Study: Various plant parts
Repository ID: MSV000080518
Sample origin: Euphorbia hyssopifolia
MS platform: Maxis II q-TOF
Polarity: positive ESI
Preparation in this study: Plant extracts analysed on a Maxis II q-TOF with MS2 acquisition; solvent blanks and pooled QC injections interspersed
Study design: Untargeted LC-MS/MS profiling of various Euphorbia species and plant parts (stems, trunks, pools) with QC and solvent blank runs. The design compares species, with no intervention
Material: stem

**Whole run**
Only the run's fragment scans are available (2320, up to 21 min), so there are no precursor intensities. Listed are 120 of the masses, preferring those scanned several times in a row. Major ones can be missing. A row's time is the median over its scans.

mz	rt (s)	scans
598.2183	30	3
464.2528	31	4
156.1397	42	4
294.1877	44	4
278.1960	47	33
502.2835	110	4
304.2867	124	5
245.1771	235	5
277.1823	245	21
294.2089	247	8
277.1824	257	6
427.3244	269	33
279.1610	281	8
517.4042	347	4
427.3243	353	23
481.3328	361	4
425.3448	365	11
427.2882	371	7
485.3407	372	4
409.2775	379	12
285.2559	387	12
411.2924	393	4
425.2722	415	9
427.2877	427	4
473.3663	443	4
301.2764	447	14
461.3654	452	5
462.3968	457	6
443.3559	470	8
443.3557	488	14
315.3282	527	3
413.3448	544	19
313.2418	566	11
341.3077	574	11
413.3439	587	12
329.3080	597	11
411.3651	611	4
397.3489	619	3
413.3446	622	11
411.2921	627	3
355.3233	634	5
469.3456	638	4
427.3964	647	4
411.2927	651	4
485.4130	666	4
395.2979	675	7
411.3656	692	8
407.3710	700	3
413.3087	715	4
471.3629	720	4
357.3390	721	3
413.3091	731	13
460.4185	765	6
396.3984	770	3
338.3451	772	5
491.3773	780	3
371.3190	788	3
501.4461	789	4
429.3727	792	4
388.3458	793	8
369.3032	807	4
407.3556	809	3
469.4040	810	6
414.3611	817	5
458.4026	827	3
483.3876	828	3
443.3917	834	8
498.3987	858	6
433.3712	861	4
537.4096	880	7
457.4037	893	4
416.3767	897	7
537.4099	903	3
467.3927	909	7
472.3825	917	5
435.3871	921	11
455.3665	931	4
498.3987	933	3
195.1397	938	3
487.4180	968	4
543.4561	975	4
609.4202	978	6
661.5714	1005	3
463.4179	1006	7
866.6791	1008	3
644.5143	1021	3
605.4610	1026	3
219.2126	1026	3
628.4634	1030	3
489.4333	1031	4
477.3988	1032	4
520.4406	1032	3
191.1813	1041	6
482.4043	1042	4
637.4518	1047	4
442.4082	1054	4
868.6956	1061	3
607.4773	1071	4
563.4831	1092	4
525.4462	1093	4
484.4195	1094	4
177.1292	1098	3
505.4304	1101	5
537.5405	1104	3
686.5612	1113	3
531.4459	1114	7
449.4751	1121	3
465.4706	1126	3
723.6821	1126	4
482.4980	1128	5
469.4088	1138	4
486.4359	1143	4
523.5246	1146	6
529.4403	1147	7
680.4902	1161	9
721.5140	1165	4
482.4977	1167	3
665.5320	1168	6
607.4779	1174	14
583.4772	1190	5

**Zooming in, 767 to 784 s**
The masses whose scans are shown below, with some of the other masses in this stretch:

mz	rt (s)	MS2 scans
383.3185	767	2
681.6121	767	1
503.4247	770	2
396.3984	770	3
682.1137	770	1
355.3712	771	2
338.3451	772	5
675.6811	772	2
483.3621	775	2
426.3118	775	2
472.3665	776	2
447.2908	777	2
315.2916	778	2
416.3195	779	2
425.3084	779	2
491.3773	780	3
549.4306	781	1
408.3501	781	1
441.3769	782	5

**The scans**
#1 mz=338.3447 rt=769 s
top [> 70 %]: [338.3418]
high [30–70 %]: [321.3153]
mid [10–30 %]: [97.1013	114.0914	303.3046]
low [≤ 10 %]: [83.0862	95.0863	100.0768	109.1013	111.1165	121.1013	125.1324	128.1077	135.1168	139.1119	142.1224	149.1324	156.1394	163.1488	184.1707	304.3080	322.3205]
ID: Ion C22H44NO+, likely [M+H]+ of C22H43NO; structure open. Likely class: Fatty Acyls.
Fragment ions: 83.0862: C6H11+; 95.0863: C7H11+; 97.1013: C7H13+; 109.1013: C8H13+; 111.1165: C8H15+; 114.0914: C6H12NO+; 125.1324: C9H17+; 128.1077: C7H14NO+; 139.1119: C9H15O+; 142.1224: C8H16NO+; 303.3046: C22H39+ (loss of H2O + NH3); 321.3153: C22H41O+ (loss of NH3); 338.3418: C22H44NO+ (precursor)

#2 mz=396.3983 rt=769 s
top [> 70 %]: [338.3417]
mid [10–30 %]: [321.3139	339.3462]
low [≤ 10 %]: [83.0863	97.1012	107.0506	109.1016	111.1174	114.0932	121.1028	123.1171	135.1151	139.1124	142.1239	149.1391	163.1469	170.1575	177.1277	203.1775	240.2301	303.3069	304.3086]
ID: Best ion formula, uncertain: C24H50N3O+. Another ion of the same compound would help confirm this.
Fragment ions: 83.0863: C6H11+; 338.3417: C22H44NO+ (loss of C2H6N2)

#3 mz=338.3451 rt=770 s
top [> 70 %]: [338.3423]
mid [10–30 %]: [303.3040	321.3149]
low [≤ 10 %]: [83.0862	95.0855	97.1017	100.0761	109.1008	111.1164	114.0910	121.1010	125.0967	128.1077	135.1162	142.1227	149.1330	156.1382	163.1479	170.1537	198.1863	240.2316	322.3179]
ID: Composition C22H44NO+; not identified further.
Fragment ions: 83.0862: C6H11+; 95.0855: C7H11+; 97.1017: C7H13+; 100.0761: C5H10NO+; 109.1008: C8H13+; 111.1164: C8H15+; 114.0910: C6H12NO+; 125.0967: C8H13O+; 128.1077: C7H14NO+; 142.1227: C8H16NO+; 156.1382: C9H18NO+; 170.1537: C10H20NO+; 240.2316: C15H30NO+ (loss of C7H14); 303.3040: C22H39+ (loss of H2O + NH3); 321.3149: C22H41O+ (loss of NH3); 338.3423: C22H44NO+ (precursor)

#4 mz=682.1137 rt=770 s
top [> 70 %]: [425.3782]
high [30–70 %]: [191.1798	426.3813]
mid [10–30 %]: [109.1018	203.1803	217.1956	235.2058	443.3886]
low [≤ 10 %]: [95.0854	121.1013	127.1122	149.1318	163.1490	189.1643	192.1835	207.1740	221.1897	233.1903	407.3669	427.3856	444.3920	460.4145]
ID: By mass alone: 127.1122 C8H15O+, 109.1018 C8H13+, 95.0854 C7H11+.

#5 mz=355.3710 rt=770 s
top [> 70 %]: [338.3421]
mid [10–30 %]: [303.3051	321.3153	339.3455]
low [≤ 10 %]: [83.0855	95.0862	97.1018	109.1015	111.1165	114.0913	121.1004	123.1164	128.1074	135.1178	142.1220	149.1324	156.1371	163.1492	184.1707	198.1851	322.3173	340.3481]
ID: Comes out with scan 1, and together they fit one molecule, C22H43NO, as [M+H]+ there and [M+NH4]+ here. That would make the ion C22H47N2O+.
Fragment ions: 97.1018: C7H13+; 111.1165: C8H15+; 114.0913: C6H12NO+; 338.3421: C22H44NO+ (loss of NH3)

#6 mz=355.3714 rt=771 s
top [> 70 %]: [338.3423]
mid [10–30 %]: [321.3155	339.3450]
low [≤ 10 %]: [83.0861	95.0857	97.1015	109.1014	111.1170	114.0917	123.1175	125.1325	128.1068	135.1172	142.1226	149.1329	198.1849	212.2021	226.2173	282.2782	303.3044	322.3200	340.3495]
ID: Elutes with scan 1, and the two masses fit one molecule, C22H43NO, as [M+H]+ there and [M+NH4]+ here. So this ion is probably C22H47N2O+.
Fragment ions: 97.1015: C7H13+; 338.3423: C22H44NO+ (loss of NH3)

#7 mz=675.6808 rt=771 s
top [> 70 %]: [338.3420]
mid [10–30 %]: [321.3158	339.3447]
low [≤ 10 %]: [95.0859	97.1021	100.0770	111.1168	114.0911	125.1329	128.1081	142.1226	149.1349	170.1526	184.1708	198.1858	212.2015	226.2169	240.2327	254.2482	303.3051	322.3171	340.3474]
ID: Comes out with scan 1, and together they fit one molecule, C22H43NO, as [M+H]+ there and [2M+H]+ here. So this ion is probably C44H87N2O2+.
Fragment ions: 321.3158: C22H41O+; 338.3420: C22H44NO+

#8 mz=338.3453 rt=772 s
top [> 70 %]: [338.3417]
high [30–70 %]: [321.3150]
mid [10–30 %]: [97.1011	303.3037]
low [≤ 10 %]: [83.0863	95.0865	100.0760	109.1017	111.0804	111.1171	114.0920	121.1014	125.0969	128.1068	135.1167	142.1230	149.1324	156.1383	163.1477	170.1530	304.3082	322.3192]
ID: Ion C22H44NO+, likely [M+H]+ of C22H43NO; structure open. Likely class: Fatty Acyls.
Fragment ions: 83.0863: C6H11+; 95.0865: C7H11+; 97.1011: C7H13+; 100.0760: C5H10NO+; 109.1017: C8H13+; 111.0804: C7H11O+; 111.1171: C8H15+; 114.0920: C6H12NO+; 125.0969: C8H13O+; 128.1068: C7H14NO+; 142.1230: C8H16NO+; 156.1383: C9H18NO+; 170.1530: C10H20NO+; 303.3037: C22H39+ (loss of H2O + NH3); 321.3150: C22H41O+ (loss of NH3); 338.3417: C22H44NO+ (precursor)

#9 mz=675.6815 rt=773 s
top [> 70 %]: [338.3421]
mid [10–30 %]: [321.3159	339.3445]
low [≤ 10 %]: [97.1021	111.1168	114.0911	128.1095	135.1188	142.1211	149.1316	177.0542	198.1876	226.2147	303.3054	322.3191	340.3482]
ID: Appears at about the same time as scan 1, and together they fit one molecule, C22H43NO, as [M+H]+ there and [2M+H]+ here. So this ion is probably C44H87N2O2+.
Fragment ions: 321.3159: C22H41O+; 338.3421: C22H44NO+

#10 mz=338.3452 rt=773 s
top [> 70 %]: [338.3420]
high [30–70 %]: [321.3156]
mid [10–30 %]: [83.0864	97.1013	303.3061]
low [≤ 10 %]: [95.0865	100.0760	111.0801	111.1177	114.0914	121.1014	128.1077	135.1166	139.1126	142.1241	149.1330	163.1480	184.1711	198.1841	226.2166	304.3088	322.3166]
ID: Ion C22H44NO+, likely [M+H]+ of C22H43NO; structure open. Likely class: Fatty Acyls.
Fragment ions: 83.0864: C6H11+; 95.0865: C7H11+; 97.1013: C7H13+; 100.0760: C5H10NO+; 111.0801: C7H11O+; 111.1177: C8H15+; 114.0914: C6H12NO+; 128.1077: C7H14NO+; 139.1126: C9H15O+; 226.2166: C14H28NO+; 321.3156: C22H41O+ (loss of NH3); 338.3420: C22H44NO+ (precursor)

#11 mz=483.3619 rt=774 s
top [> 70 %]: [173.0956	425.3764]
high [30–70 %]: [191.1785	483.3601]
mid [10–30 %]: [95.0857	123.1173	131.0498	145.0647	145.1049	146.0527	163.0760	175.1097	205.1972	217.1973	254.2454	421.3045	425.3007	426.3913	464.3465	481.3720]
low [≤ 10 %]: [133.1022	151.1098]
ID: By mass alone: 95.0857 C7H11+.

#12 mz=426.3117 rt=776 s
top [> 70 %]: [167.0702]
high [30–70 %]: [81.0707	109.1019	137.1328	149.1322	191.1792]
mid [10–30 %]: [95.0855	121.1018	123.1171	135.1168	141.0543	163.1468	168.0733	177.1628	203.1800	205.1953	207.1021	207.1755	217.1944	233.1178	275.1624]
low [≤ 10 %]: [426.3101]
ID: Composition C28H41O3+; not identified further. Likely class: Prenol lipids. The selected precursor is its M+1 isotope peak.

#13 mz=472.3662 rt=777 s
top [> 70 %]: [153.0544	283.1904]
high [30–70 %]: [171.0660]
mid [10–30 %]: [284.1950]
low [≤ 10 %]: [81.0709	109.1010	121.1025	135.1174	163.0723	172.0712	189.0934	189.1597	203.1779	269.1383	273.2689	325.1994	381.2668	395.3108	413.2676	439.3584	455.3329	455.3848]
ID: Ion C26H50NO6+, likely [M+NH4]+ of C26H46O6; structure open. A better scan would help confirm this.
Fragment ions: 109.1010: C8H13+; 153.0544: C8H9O3+; 171.0660: C8H11O4+; 283.1904: C16H27O4+

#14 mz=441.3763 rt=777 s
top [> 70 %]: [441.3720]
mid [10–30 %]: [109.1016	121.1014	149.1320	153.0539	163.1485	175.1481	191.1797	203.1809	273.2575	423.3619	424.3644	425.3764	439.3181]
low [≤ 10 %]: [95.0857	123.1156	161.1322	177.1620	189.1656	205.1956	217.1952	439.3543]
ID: Composition C30H49O2+; not identified further.
Fragment ions: 95.0857: C7H11+; 109.1016: C8H13+; 161.1322: C12H17+; 175.1481: C13H19+; 191.1797: C14H23+; 205.1956: C15H25+; 217.1952: C16H25+; 273.2575: C20H33+; 423.3619: C30H47O+ (loss of H2O); 441.3720: C30H49O2+ (precursor)

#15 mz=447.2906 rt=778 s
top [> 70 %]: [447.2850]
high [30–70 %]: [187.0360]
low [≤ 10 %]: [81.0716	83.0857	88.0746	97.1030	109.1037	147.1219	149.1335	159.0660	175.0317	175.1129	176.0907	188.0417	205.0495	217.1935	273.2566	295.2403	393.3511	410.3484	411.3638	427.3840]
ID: Ion C28H40NaO3+, likely [M+Na]+ of C28H40O3; structure open. A better scan would help confirm this.
Fragment ions: 187.0360: C9H8NaO3+; 273.2566: C20H33+; 447.2850: C28H40NaO3+ (precursor)

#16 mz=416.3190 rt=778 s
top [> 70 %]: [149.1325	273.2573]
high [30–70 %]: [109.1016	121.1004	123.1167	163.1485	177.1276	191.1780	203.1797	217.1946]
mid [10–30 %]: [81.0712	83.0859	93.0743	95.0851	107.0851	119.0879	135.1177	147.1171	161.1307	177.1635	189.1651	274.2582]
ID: Composition C26H42NO3+; not identified further. Likely class: Prenol lipids.
Fragment ions: 83.0859: C6H11+; 95.0851: C7H11+; 107.0851: C8H11+; 109.1016: C8H13+; 177.1276: C12H17O+; 177.1635: C13H21+; 217.1946: C16H25+; 273.2573: C20H33+

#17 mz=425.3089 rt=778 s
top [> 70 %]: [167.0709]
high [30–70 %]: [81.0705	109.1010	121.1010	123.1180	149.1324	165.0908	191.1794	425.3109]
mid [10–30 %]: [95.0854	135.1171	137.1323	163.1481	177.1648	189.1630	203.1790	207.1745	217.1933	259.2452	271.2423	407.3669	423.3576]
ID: Appears at about the same time as scan 15, and together they fit one molecule, C28H40O3, as [M+Na]+ there and [M+H]+ here. So this ion is probably C28H41O3+.
Fragment ions: 81.0705: C6H9+; 95.0854: C7H11+; 109.1010: C8H13+; 137.1323: C10H17+; 165.0908: C10H13O2+; 167.0709: C9H11O3+; 189.1630: C14H21+; 191.1794: C14H23+; 207.1745: C14H23O+; 271.2423: C20H31+
Possible structures for C28H40O3 [M+H]+ (probability): COC1=CC(=O)C(C)=C(CC=C(C)CCC=C(C)CCC=C(C)CCC=C(C)C)C1=O: 26%; none of these: 74%

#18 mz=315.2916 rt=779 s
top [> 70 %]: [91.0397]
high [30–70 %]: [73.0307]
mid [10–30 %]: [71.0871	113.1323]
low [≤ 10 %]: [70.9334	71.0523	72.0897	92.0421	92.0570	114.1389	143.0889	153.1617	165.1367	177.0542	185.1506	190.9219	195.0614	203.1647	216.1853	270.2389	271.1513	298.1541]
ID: By mass alone: 113.1323 C8H17+, 91.0397 C3H7O3+.

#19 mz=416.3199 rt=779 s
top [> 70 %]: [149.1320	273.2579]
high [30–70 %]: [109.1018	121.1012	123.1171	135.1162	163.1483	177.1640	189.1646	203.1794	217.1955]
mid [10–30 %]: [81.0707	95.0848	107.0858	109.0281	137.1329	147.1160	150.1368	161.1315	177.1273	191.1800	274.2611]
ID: Composition C26H42NO3+; not identified further. Likely class: Prenol lipids.
Fragment ions: 81.0707: C6H9+; 95.0848: C7H11+; 107.0858: C8H11+; 109.0281: C6H5O2+; 109.1018: C8H13+; 137.1329: C10H17+; 161.1315: C12H17+; 177.1273: C12H17O+; 177.1640: C13H21+; 189.1646: C14H21+; 191.1800: C14H23+; 217.1955: C16H25+; 273.2579: C20H33+

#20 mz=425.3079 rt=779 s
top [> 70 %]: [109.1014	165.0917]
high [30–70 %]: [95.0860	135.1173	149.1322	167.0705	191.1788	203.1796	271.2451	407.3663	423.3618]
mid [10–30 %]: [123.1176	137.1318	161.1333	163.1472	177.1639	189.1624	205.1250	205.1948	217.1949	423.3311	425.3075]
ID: Appears at about the same time as scan 15, and the two masses fit one molecule, C28H40O3, as [M+Na]+ there and [M+H]+ here. Without that clue: Ranked ion formulas (unconfirmed): C28H41O3+, score 0.63. Assuming C28H41O3+: fragment formulas: 217.1949 C16H25+, 205.1948 C15H25+, 191.1788 C14H23+, 177.1639 C13H21+, 167.0705 C9H11O3+, 165.0917 C10H13O2+, 161.1333 C12H17+, 137.1318 C10H17+, 109.1014 C8H13+, 95.0860 C7H11+.

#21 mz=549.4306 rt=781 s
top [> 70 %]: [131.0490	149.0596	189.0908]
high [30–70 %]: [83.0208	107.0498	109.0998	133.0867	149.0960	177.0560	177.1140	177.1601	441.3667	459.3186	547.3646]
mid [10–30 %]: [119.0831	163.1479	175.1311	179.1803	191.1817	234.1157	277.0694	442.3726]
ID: Best ion formula, uncertain: C32H57N2O5+. Another ion of the same compound would help confirm this.

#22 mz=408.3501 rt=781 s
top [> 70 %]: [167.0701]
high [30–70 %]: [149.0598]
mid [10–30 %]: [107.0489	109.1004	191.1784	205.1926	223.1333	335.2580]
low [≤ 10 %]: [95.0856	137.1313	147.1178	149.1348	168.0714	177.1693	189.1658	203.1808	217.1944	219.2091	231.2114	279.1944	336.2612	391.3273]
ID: [M+NH4]+ of C25H42O3; probably Octyl-3,5-di-tert-butyl-4-hydroxyhydrocinnamate, CCCCCCCCOC(=O)CCc1cc(C(C)(C)C)c(O)c(C(C)(C)C)c1 or a near isomer. Likely class: Fatty Acyls.
Fragment ions: 95.0856: C7H11+; 107.0489: C7H7O+; 109.1004: C8H13+; 149.0598: C9H9O2+; 167.0701: C9H11O3+; 217.1944: C16H25+; 223.1333: C13H19O3+; 279.1944: C17H27O3+; 335.2580: C21H35O3+ (loss of C4H11N)
Possible structures for C25H42O3 [M+NH4]+ (probability): Octyl-3,5-di-tert-butyl-4-hydroxyhydrocinnamate, CCCCCCCCOC(=O)CCc1cc(C(C)(C)C)c(O)c(C(C)(C)C)c1: 13%; none of these: 87%

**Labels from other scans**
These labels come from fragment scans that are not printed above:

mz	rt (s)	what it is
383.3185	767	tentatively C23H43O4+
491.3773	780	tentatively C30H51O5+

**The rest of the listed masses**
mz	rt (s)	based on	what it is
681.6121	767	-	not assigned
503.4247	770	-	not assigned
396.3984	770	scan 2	tentatively C24H50N3O+
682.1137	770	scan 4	not assigned
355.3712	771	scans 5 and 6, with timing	probably [M+NH4]+ of the molecule that gives 338.3451 (C22H43NO)
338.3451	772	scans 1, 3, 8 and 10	probably C22H43NO [M+H]+
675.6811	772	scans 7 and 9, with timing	probably [2M+H]+ of the molecule that gives 338.3451 (C22H43NO)
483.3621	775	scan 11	not assigned
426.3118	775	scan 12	perhaps an isotope peak of C28H41O3+
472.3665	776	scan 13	probably C26H46O6 [M+NH4]+
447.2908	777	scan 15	probably C28H40O3 [M+Na]+
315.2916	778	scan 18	not assigned
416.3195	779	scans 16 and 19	C26H42NO3+
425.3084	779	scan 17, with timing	probably [M+H]+ of the molecule that gives 447.2908 (C28H40O3)
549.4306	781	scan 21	tentatively C32H57N2O5+
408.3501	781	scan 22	likely Octyl-3,5-di-tert-butyl-4-hydroxyhydrocinnamate or an isomer, C25H42O3 [M+NH4]+, usually a lab contaminant
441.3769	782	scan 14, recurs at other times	C30H49O2+ (perhaps background, or a peak's tail)

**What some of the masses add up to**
- At 772 s, 3 masses probably come from one molecule, C22H43NO: 338.3451 [M+H]+, 355.3712 [M+NH4]+ and 675.6811 [2M+H]+.
- At 777 s, 2 masses probably come from one molecule, C28H40O3: 447.2908 [M+Na]+ and 425.3084 [M+H]+.